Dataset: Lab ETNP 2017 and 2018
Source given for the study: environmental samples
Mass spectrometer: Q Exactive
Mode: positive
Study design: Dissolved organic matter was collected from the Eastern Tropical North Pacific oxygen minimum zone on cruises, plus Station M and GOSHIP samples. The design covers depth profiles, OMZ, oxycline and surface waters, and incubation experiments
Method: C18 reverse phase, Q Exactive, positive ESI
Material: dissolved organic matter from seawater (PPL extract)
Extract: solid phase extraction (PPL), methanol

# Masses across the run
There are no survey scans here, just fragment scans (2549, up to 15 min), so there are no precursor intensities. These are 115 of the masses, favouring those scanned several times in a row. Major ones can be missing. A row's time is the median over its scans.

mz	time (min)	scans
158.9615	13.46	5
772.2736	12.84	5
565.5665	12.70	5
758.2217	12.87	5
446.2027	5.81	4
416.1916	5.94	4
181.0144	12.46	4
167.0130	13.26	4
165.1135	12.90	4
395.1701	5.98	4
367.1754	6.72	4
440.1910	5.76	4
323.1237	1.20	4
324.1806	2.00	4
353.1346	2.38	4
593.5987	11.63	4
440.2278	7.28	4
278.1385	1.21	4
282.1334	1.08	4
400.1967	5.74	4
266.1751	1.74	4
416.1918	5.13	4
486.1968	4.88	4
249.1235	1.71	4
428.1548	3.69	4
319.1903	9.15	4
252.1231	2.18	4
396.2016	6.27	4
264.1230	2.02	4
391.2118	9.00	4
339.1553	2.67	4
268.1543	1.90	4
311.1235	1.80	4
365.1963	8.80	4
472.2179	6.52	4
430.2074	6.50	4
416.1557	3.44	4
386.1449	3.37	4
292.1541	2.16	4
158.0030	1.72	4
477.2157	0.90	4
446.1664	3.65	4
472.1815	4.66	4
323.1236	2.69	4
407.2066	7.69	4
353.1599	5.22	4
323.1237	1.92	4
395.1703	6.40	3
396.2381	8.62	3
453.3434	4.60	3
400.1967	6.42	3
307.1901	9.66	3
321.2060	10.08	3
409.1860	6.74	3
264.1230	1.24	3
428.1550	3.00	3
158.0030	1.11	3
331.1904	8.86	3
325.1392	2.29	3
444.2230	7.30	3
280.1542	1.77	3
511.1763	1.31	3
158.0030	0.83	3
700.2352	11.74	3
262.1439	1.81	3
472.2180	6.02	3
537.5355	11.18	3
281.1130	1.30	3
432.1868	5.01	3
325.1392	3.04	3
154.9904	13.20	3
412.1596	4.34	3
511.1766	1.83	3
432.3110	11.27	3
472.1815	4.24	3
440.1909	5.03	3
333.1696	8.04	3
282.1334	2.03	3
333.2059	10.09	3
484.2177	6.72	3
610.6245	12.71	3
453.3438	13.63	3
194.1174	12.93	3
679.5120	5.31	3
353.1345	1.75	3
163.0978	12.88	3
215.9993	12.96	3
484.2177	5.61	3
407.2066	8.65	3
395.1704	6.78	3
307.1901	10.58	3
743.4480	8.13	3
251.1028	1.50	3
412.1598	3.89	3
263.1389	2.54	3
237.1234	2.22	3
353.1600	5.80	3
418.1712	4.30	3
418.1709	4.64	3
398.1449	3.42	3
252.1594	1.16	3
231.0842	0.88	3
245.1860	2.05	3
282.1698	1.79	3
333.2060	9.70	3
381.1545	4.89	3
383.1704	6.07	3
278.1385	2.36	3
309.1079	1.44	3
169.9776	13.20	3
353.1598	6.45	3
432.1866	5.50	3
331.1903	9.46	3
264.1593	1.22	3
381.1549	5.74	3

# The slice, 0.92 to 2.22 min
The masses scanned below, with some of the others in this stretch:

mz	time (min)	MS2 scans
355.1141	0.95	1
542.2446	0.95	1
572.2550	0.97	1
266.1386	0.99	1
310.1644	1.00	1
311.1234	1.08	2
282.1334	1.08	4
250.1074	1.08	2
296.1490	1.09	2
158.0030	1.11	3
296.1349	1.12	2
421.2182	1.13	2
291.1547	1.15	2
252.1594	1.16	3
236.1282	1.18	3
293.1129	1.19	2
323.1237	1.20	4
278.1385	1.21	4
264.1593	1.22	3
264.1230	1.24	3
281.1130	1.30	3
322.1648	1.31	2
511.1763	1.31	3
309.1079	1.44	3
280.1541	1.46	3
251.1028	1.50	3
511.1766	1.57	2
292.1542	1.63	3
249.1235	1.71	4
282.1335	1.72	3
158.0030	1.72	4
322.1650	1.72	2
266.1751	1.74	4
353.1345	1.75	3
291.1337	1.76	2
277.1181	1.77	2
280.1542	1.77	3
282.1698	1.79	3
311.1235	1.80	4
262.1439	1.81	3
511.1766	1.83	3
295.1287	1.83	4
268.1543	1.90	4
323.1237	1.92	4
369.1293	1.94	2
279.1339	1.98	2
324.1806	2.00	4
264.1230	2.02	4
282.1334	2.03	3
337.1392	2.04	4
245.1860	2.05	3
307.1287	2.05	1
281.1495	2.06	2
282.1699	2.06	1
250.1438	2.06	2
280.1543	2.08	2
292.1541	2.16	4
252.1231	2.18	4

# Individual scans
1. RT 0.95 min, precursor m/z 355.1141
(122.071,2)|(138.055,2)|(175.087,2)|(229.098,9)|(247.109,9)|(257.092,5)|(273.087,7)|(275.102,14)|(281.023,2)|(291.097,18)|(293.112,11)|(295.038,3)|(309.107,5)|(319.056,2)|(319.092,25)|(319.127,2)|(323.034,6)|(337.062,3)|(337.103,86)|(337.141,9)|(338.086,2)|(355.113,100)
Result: C15H19N2O8+; most likely C15H18N2O8 as [M+H]+. No structure assigned.
Peaks: 229.098: C13H13N2O2+; 247.109: C13H15N2O3+; 257.092: C14H13N2O3+; 273.087: C14H13N2O4+; 275.102: C14H15N2O4+ (CH4O4 lost); 291.097: C14H15N2O5+ (CH2O2 + H2O lost); 293.112: C14H17N2O5+ (CH2O3 lost); 319.092: C15H15N2O6+ (2 H2O lost); 337.103: C15H17N2O7+ (H2O lost); 355.113: precursor
Candidates for C15H18N2O8 [M+H]+, with the chance of each: O=C(O)CCCC(NC=CC1=CC(C(=O)O)=NC(C(=O)O)C1)C(=O)O (in silico) 8%; Nc1c(CC(=O)O)c(N)c(CC(=O)O)c(CC(=O)O)c1CCC(=O)O 4%; Nc1c(CCC(=O)O)c(CC(=O)O)c(N)c(CC(=O)O)c1CC(=O)O 3%; other 85%

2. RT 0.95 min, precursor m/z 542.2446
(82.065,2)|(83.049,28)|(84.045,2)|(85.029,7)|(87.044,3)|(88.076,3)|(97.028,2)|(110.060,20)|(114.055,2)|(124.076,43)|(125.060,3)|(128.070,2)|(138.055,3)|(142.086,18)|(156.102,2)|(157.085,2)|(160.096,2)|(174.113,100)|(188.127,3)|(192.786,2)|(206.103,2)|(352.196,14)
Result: C22H40NO14+; most likely C22H39NO14 as [M+H]+. No structure assigned. Likely class: Organooxygen compounds.
Peaks: 83.049: C5H7O+; 85.029: C4H5O2+; 110.060: C6H8NO+; 124.076: C7H10NO+; 142.086: C7H12NO2+; 174.113: C8H16NO3+; 352.196: C15H30NO8+

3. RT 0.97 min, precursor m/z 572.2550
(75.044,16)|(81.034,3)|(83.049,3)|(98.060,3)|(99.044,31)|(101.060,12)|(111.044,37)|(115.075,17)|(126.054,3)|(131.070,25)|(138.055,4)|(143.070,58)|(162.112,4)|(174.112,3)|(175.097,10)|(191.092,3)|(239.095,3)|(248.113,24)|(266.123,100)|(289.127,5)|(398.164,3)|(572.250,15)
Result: Ion formula probably C23H42NO15+.
Peaks: 75.044: C3H7O2+; 99.044: C5H7O2+; 101.060: C5H9O2+; 111.044: C6H7O2+; 115.075: C6H11O2+; 131.070: C6H11O3+; 138.055: C7H8NO2+; 143.070: C7H11O3+; 162.112: C7H16NO3+; 175.097: C8H15O4+; 248.113: C10H18NO6+; 266.123: C10H20NO7+; 289.127: C13H21O7+; 572.250: precursor

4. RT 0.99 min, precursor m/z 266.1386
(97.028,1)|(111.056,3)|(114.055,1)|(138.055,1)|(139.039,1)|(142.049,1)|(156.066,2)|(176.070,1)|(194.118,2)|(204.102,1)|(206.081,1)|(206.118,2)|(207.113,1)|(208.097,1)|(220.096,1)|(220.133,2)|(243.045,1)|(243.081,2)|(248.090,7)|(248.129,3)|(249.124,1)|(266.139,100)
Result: Ion formula probably C14H20NO4+.
Peaks: 97.028: C5H5O2+; 114.055: C5H8NO2+; 138.055: C7H8NO2+; 139.039: C7H7O3+; 142.049: C6H8NO3+; 156.066: C7H10NO3+; 176.070: C10H10NO2+ (C4H10O2 lost); 194.118: C11H16NO2+ (C3H4O2 lost); 204.102: C12H14NO2+ (C2H6O2 lost); 206.081: C11H12NO3+ (C3H8O lost); 206.118: C12H16NO2+ (C2H4O2 lost); 208.097: C11H14NO3+ (C3H6O lost); 220.096: C12H14NO3+ (C2H6O lost); 220.133: C13H18NO2+ (CH2O2 lost); 248.129: C14H18NO3+ (H2O lost); 266.139: precursor

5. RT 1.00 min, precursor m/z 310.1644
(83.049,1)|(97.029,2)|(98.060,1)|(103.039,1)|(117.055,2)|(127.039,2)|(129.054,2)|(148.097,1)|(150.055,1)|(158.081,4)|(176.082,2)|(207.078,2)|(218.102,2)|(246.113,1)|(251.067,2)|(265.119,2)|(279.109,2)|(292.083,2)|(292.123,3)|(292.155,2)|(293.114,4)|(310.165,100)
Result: Ion formula probably C16H24NO5+.
Peaks: 83.049: C5H7O+; 97.029: C5H5O2+; 98.060: C5H8NO+; 103.039: C4H7O3+; 117.055: C5H9O3+; 127.039: C6H7O3+; 129.054: C6H9O3+; 148.097: C6H14NO3+; 150.055: C8H8NO2+; 158.081: C7H12NO3+; 218.102: C9H16NO5+ (C7H8 lost); 246.113: C14H16NO3+; 292.155: C16H22NO4+ (H2O lost); 310.165: precursor

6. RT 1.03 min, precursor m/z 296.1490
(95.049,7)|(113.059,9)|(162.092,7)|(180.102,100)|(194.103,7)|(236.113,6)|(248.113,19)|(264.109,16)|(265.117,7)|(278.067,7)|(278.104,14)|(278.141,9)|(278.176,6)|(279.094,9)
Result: Ion formula probably C15H22NO5+.
Peaks: 95.049: C6H7O+; 113.059: C6H9O2+; 162.092: C10H12NO+; 180.102: C10H14NO2+

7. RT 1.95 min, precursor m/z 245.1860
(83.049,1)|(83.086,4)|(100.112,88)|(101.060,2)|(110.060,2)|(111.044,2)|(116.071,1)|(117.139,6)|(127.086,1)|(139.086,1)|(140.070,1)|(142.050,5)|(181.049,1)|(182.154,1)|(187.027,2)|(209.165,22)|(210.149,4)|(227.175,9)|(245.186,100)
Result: C12H25N2O3+; most likely C12H24N2O3 as [M+H]+. No structure assigned.
Peaks: 83.086: C6H11+; 100.112: C6H14N+; 117.139: C6H17N2+; 209.165: C12H21N2O+ (2 H2O lost); 210.149: C12H20NO2+ (H2O + NH3 lost); 227.175: C12H23N2O2+ (H2O lost); 245.186: precursor
Candidates for C12H24N2O3 [M+H]+, with the chance of each: 6-(6-aminohexylamino)-6-oxohexanoic acid, NCCCCCCNC(=O)CCCCC(=O)O (in silico) 22%; other 78%

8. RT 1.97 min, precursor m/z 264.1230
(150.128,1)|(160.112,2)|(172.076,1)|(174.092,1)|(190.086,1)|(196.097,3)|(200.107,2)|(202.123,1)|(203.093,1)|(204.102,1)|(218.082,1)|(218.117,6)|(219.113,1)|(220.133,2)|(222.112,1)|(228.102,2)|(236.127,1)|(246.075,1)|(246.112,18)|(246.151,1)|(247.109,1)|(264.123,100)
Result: Composition C14H18NO4+; not identified further.
Peaks: 160.112: C11H14N+; 190.086: C11H12NO2+ (C3H6O2 lost); 196.097: C10H14NO3+ (C4H4O lost); 200.107: C13H14NO+ (CH2O2 + H2O lost); 202.123: C13H16NO+ (CH2O3 lost); 204.102: C12H14NO2+ (C2H4O2 lost); 218.117: C13H16NO2+ (CH2O2 lost); 220.133: C13H18NO2+ (CO2 lost); 222.112: C12H16NO3+ (C2H2O lost); 228.102: C14H14NO2+ (2 H2O lost); 246.112: C14H16NO3+ (H2O lost); 264.123: precursor

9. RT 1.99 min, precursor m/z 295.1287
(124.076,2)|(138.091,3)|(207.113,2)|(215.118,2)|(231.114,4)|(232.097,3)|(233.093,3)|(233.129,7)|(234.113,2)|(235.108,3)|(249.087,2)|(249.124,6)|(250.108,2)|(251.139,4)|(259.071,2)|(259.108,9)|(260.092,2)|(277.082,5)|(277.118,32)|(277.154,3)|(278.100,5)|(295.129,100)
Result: Composition C14H19N2O5+; not identified further.
Peaks: 124.076: C7H10NO+; 138.091: C8H12NO+; 207.113: C11H15N2O2+ (C3H4O3 lost); 215.118: C13H15N2O+ (CH4O4 lost); 232.097: C13H14NO3+ (CH5NO2 lost); 233.129: C13H17N2O2+ (CH2O3 lost); 234.113: C13H16NO3+ (CH3NO2 lost); 235.108: C12H15N2O3+ (C2H4O2 lost); 249.087: C12H13N2O4+ (C2H6O lost); 249.124: C13H17N2O3+ (CH2O2 lost); 250.108: C13H16NO4+ (CH3NO lost); 251.139: C13H19N2O3+ (CO2 lost); 259.108: C14H15N2O3+ (2 H2O lost); 260.092: C14H14NO4+ (H2O + NH3 lost); 277.118: C14H17N2O4+ (H2O lost); 295.129: precursor

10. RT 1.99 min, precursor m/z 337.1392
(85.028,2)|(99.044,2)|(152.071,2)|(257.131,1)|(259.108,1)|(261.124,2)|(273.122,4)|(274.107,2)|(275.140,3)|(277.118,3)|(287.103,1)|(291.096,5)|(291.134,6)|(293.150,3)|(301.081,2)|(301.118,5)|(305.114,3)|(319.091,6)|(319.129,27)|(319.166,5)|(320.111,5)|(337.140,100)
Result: C16H21N2O6+; most likely C16H20N2O6 as [M+H]+. No structure assigned.
Peaks: 85.028: C4H5O2+; 99.044: C5H7O2+; 152.071: C8H10NO2+; 259.108: C14H15N2O3+ (C2H6O3 lost); 261.124: C14H17N2O3+ (C2H4O3 lost); 273.122: C12H19NO6+•; 274.107: C15H16NO4+ (CH5NO2 lost); 275.140: C15H19N2O3+ (CH2O3 lost); 277.118: C14H17N2O4+ (C2H4O2 lost); 287.103: C15H15N2O4+; 291.134: C15H19N2O4+ (CH2O2 lost); 293.150: C15H21N2O4+ (CO2 lost); 301.118: C16H17N2O4+ (2 H2O lost); 305.114: C15H17N2O5+ (CH4O lost); 319.129: C16H19N2O5+ (H2O lost); 337.140: precursor

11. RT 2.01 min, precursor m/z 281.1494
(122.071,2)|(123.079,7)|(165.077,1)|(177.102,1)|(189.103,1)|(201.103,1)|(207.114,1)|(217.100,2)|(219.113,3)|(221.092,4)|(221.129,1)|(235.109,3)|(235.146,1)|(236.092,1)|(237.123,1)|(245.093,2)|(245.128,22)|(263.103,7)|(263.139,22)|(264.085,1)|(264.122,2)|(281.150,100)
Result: Composition C14H21N2O4+; not identified further.
Peaks: 177.102: C10H13N2O+; 189.103: C11H13N2O+ (C3H8O3 lost); 201.103: C12H13N2O+; 207.114: C11H15N2O2+ (C3H6O2 lost); 219.113: C12H15N2O2+ (C2H6O2 lost); 221.092: C11H13N2O3+ (C3H8O lost); 221.129: C12H17N2O2+ (C2H4O2 lost); 235.109: C12H15N2O3+ (C2H6O lost); 237.123: C12H17N2O3+ (C2H4O lost); 245.128: C14H17N2O2+ (2 H2O lost); 263.139: C14H19N2O3+ (H2O lost); 264.122: C14H18NO4+ (NH3 lost); 281.150: precursor

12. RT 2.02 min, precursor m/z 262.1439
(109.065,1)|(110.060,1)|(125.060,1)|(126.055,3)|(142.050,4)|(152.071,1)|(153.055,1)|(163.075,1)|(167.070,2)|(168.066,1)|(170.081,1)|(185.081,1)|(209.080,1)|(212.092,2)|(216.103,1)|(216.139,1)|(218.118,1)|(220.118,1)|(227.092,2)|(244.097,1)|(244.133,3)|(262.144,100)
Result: Ion formula probably C15H20NO3+.
Peaks: 109.065: C7H9O+; 110.060: C6H8NO+; 125.060: C7H9O2+; 126.055: C6H8NO2+; 142.050: C6H8NO3+; 152.071: C8H10NO2+; 153.055: C8H9O3+; 163.075: C10H11O2+ (C5H9NO lost); 167.070: C9H11O3+ (C6H9N lost); 168.066: C8H10NO3+ (C7H10 lost); 170.081: C8H12NO3+ (C7H8 lost); 216.103: C13H14NO2+ (C2H6O lost); 218.118: C13H16NO2+ (C2H4O lost); 244.133: C15H18NO2+ (H2O lost); 262.144: precursor

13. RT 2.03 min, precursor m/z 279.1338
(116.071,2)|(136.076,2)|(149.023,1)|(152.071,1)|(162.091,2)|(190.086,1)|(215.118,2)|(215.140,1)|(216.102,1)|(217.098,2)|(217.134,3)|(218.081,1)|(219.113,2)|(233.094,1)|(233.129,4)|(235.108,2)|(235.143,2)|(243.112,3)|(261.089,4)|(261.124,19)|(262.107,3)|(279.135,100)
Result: Composition C14H19N2O4+; not identified further.
Peaks: 116.071: C5H10NO2+; 136.076: C8H10NO+; 149.023: C8H5O3+; 152.071: C8H10NO2+; 162.091: C10H12NO+; 190.086: C11H12NO2+ (C3H7NO2 lost); 215.118: C13H15N2O+ (CH2O2 + H2O lost); 216.102: C13H14NO2+ (CH5NO2 lost); 217.098: C12H13N2O2+ (C2H6O2 lost); 217.134: C13H17N2O+ (CH2O3 lost); 218.081: C12H12NO3+ (C2H7NO lost); 219.113: C12H15N2O2+ (C2H4O2 lost); 233.129: C13H17N2O2+ (CH2O2 lost); 235.108: C12H15N2O3+ (C2H4O lost); 235.143: C13H19N2O2+ (CO2 lost); 243.112: C14H15N2O2+ (2 H2O lost); 261.124: C14H17N2O3+ (H2O lost); 262.107: C14H16NO4+ (NH3 lost); 279.135: precursor

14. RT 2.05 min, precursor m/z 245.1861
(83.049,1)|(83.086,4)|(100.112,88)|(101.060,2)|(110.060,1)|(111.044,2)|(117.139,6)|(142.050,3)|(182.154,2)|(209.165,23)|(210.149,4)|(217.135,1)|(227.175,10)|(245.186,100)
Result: C12H25N2O3+; most likely C12H24N2O3 as [M+H]+. No structure assigned.
Peaks: 83.086: C6H11+; 100.112: C6H14N+; 117.139: C6H17N2+; 209.165: C12H21N2O+ (2 H2O lost); 210.149: C12H20NO2+ (H2O + NH3 lost); 227.175: C12H23N2O2+ (H2O lost); 245.186: precursor
Candidates for C12H24N2O3 [M+H]+, with the chance of each: 6-(6-aminohexylamino)-6-oxohexanoic acid, NCCCCCCNC(=O)CCCCC(=O)O (in silico) 22%; other 78%

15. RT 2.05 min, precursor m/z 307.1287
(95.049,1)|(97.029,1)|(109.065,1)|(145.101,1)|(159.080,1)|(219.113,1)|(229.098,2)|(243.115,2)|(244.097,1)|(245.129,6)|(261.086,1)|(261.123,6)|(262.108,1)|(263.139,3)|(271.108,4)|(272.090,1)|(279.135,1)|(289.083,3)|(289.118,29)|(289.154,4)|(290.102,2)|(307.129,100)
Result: Composition C15H19N2O5+; not identified further.
Peaks: 97.029: C5H5O2+; 109.065: C7H9O+; 159.080: C11H11O+; 219.113: C12H15N2O2+ (C3H4O3 lost); 244.097: C14H14NO3+ (CH5NO2 lost); 245.129: C14H17N2O2+ (CH2O3 lost); 261.086: C13H13N2O4+ (C2H6O lost); 261.123: C14H17N2O3+ (CH2O2 lost); 262.108: C14H16NO4+ (CH3NO lost); 263.139: C14H19N2O3+ (CO2 lost); 271.108: C15H15N2O3+ (2 H2O lost); 279.135: C14H19N2O4+ (CO lost); 289.118: C15H17N2O4+ (H2O lost); 290.102: C15H16NO5+ (NH3 lost); 307.129: precursor

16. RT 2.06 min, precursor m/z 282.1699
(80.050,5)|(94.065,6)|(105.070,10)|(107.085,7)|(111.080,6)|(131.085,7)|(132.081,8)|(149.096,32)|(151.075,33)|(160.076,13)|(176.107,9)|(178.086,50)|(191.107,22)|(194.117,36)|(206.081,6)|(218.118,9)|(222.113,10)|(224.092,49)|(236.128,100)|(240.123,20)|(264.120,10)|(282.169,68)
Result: Composition C15H24NO4+; not identified further.
Peaks: 80.050: C5H6N+; 94.065: C6H8N+; 105.070: C8H9+; 107.085: C8H11+; 111.080: C7H11O+; 131.085: C10H11+; 132.081: C9H10N+; 149.096: C10H13O+; 151.075: C9H11O2+; 176.107: C11H14NO+; 178.086: C10H12NO2+; 191.107: C12H15O2+ (C3H9NO2 lost); 194.117: C11H16NO2+ (C4H8O2 lost); 218.118: C13H16NO2+; 222.113: C12H16NO3+ (C3H8O lost); 224.092: C11H14NO4+ (C4H10 lost); 236.128: C13H18NO3+ (C2H6O lost); 240.123: C12H18NO4+ (C3H6 lost); 282.169: precursor

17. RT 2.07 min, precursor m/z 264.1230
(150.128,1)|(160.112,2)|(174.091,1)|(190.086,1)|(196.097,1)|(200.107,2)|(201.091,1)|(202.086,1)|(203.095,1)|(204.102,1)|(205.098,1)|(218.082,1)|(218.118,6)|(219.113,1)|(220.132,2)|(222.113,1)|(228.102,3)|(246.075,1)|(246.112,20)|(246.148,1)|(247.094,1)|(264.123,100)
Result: Composition C14H18NO4+; not identified further.
Peaks: 160.112: C11H14N+; 190.086: C11H12NO2+ (C3H6O2 lost); 196.097: C10H14NO3+ (C4H4O lost); 200.107: C13H14NO+ (CH2O2 + H2O lost); 204.102: C12H14NO2+ (C2H4O2 lost); 218.118: C13H16NO2+ (CH2O2 lost); 222.113: C12H16NO3+ (C2H2O lost); 228.102: C14H14NO2+ (2 H2O lost); 246.112: C14H16NO3+ (H2O lost); 264.123: precursor

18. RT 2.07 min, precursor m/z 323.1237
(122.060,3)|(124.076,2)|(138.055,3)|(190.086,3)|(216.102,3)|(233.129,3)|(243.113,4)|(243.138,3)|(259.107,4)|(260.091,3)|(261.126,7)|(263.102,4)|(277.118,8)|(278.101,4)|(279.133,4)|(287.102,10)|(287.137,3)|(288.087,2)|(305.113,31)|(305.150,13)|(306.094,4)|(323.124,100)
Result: Composition C15H19N2O6+; not identified further.
Peaks: 122.060: C7H8NO+; 124.076: C7H10NO+; 138.055: C7H8NO2+; 190.086: C11H12NO2+; 216.102: C13H14NO2+; 233.129: C13H17N2O2+ (C2H2O4 lost); 243.113: C14H15N2O2+ (CH4O4 lost); 259.107: C14H15N2O3+ (CH2O2 + H2O lost); 260.091: C14H14NO4+ (CH5NO2 lost); 263.102: C13H15N2O4+ (C2H4O2 lost); 277.118: C14H17N2O4+ (CH2O2 lost); 278.101: C14H16NO5+ (CH3NO lost); 287.102: C15H15N2O4+ (2 H2O lost); 288.087: C15H14NO5+ (H2O + NH3 lost); 305.113: C15H17N2O5+ (H2O lost); 323.124: precursor

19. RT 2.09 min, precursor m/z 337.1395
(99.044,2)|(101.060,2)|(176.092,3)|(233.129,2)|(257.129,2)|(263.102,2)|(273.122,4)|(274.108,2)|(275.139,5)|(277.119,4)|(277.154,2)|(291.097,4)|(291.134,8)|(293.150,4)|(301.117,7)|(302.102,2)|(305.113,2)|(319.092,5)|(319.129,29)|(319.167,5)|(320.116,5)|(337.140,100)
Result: Composition C16H21N2O6+; not identified further.
Peaks: 99.044: C5H7O2+; 101.060: C5H9O2+; 176.092: C7H14NO4+; 233.129: C13H17N2O2+; 257.129: C15H17N2O2+ (CH4O4 lost); 263.102: C13H15N2O4+ (C3H6O2 lost); 273.122: C15H17N2O3+ (CH2O2 + H2O lost); 274.108: C15H16NO4+ (CH5NO2 lost); 275.139: C15H19N2O3+ (CH2O3 lost); 277.119: C14H17N2O4+ (C2H4O2 lost); 291.097: C14H15N2O5+ (C2H6O lost); 291.134: C15H19N2O4+ (CH2O2 lost); 293.150: C15H21N2O4+ (CO2 lost); 301.117: C16H17N2O4+ (2 H2O lost); 302.102: C16H16NO5+ (H2O + NH3 lost); 305.113: C15H17N2O5+ (CH4O lost); 319.129: C16H19N2O5+ (H2O lost); 337.140: precursor

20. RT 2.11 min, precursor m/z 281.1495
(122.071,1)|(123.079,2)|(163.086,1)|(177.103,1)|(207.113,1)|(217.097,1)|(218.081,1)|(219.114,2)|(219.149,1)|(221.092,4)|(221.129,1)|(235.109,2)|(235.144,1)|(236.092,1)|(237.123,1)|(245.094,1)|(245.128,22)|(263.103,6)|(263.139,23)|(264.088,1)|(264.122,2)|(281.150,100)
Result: Composition C14H21N2O4+; not identified further.
Peaks: 177.103: C10H13N2O+; 207.113: C11H15N2O2+ (C3H6O2 lost); 221.092: C11H13N2O3+ (C3H8O lost); 235.144: C13H19N2O2+ (CH2O2 lost); 237.123: C12H17N2O3+ (C2H4O lost); 245.128: C14H17N2O2+ (2 H2O lost); 263.139: C14H19N2O3+ (H2O lost); 264.122: C14H18NO4+ (NH3 lost); 281.150: precursor
Candidates for C14H20N2O4 [M+H]+, with the chance of each: NCCCC(NC(Cc1ccccc1)C(=O)O)C(=O)O 16%; 2,5-bis(propylamino)terephthalic acid, CCCNc1cc(C(=O)O)c(NCCC)cc1C(=O)O 9%; other 75%

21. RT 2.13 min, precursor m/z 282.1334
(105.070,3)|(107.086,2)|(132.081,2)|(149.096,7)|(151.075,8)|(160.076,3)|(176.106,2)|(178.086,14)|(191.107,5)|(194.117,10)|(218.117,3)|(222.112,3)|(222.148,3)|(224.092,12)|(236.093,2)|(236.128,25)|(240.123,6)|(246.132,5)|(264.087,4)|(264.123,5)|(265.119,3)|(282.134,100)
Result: C14H20NO5+; most likely C14H19NO5 as [M+H]+. No structure assigned. Likely class: Carboxylic acids and derivatives.
Peaks: 105.070: C8H9+; 107.086: C8H11+; 132.081: C9H10N+; 149.096: C10H13O+; 151.075: C9H11O2+; 160.076: C10H10NO+; 176.106: C11H14NO+; 178.086: C10H12NO2+; 191.107: C12H15O2+ (C2H5NO3 lost); 194.117: C11H16NO2+ (C3H4O3 lost); 218.117: C13H16NO2+ (CH2O2 + H2O lost); 222.112: C12H16NO3+ (C2H4O2 lost); 224.092: C11H14NO4+ (C3H6O lost); 236.128: C13H18NO3+ (CH2O2 lost); 240.123: C12H18NO4+ (C2H2O lost); 264.123: C14H18NO4+ (H2O lost); 282.134: precursor
Candidates for C14H19NO5 [M+H]+, with the chance of each: CC(=O)C=CC=C(C)C1CNC(C(=O)O)C1CC(=O)O (in silico) 22%; other 78%

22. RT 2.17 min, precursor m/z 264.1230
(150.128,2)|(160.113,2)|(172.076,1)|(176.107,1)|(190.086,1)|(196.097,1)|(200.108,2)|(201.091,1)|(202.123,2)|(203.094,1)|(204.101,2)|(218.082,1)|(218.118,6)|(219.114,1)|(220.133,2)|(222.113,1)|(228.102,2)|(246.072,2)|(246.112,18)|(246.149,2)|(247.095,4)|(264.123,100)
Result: Composition C14H18NO4+; not identified further.
Peaks: 150.128: C10H16N+; 160.113: C11H14N+; 172.076: C11H10NO+ (C3H8O3 lost); 176.107: C11H14NO+ (C3H4O3 lost); 190.086: C11H12NO2+ (C3H6O2 lost); 196.097: C10H14NO3+ (C4H4O lost); 200.108: C13H14NO+ (CH2O2 + H2O lost); 201.091: C13H13O2+ (CH5NO2 lost); 202.123: C13H16NO+ (CH2O3 lost); 204.101: C12H14NO2+ (C2H4O2 lost); 218.082: C12H12NO3+ (C2H6O lost); 218.118: C13H16NO2+ (CH2O2 lost); 220.133: C13H18NO2+ (CO2 lost); 222.113: C12H16NO3+ (C2H2O lost); 228.102: C14H14NO2+ (2 H2O lost); 246.112: C14H16NO3+ (H2O lost); 264.123: precursor

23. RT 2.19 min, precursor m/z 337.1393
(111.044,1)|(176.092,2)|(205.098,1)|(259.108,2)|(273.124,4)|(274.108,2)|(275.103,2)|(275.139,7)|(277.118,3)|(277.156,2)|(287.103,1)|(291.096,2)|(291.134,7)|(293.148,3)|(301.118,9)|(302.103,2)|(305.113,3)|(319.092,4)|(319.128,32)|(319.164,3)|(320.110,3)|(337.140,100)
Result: Ion formula probably C16H21N2O6+.
Peaks: 111.044: C6H7O2+; 176.092: C7H14NO4+; 205.098: C11H13N2O2+; 259.108: C14H15N2O3+ (C2H6O3 lost); 273.124: C15H17N2O3+ (CH2O2 + H2O lost); 274.108: C15H16NO4+ (CH5NO2 lost); 275.103: C14H15N2O4+ (C2H6O2 lost); 275.139: C15H19N2O3+ (CH2O3 lost); 277.118: C14H17N2O4+ (C2H4O2 lost); 287.103: C15H15N2O4+; 291.134: C15H19N2O4+ (CH2O2 lost); 301.118: C16H17N2O4+ (2 H2O lost); 302.103: C16H16NO5+ (H2O + NH3 lost); 305.113: C15H17N2O5+ (CH4O lost); 319.128: C16H19N2O5+ (H2O lost); 337.140: precursor

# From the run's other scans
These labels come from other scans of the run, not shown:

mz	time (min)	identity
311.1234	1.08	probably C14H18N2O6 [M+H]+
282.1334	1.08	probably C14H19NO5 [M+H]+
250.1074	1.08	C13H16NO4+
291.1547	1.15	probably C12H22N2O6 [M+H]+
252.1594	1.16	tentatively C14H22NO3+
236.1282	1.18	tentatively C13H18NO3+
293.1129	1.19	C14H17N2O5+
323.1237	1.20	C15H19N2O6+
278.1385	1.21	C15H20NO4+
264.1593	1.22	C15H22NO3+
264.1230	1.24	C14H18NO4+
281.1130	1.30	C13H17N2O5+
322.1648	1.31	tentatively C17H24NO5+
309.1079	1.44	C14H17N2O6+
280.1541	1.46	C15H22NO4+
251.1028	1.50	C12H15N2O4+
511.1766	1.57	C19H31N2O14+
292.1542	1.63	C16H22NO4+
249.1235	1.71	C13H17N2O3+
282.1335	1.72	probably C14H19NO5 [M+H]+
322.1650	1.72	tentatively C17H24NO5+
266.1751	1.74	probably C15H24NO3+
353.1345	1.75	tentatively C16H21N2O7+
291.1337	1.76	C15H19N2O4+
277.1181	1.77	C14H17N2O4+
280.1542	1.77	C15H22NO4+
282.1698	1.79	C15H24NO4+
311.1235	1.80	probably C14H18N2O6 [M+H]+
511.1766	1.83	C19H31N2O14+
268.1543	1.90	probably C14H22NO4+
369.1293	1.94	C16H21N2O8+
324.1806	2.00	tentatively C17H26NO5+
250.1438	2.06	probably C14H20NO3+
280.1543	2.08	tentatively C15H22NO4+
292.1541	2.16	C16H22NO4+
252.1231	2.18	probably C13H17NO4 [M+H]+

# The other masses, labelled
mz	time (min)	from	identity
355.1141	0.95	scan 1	probably C15H18N2O8 [M+H]+
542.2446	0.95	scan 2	probably C22H39NO14 [M+H]+
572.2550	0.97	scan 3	tentatively C23H42NO15+
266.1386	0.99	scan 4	tentatively C14H20NO4+
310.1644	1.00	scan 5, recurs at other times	tentatively C16H24NO5+ (perhaps background, or a peak's tail)
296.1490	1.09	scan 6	tentatively C15H22NO5+
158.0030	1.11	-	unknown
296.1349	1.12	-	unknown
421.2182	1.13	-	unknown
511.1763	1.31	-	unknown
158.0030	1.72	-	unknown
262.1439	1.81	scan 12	tentatively C15H20NO3+
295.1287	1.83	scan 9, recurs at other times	C14H19N2O5+ (perhaps background, or a peak's tail)
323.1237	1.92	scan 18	C15H19N2O6+
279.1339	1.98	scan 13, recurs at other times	C14H19N2O4+ (perhaps background, or a peak's tail)
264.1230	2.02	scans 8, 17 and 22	C14H18NO4+
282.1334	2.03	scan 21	probably C14H19NO5 [M+H]+
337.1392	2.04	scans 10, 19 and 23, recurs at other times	probably C16H20N2O6 [M+H]+ (perhaps background, or a peak's tail)
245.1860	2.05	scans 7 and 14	probably C12H24N2O3 [M+H]+
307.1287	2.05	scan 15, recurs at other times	C15H19N2O5+ (perhaps background, or a peak's tail)
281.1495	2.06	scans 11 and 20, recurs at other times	C14H21N2O4+ (perhaps background, or a peak's tail)
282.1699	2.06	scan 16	C15H24NO4+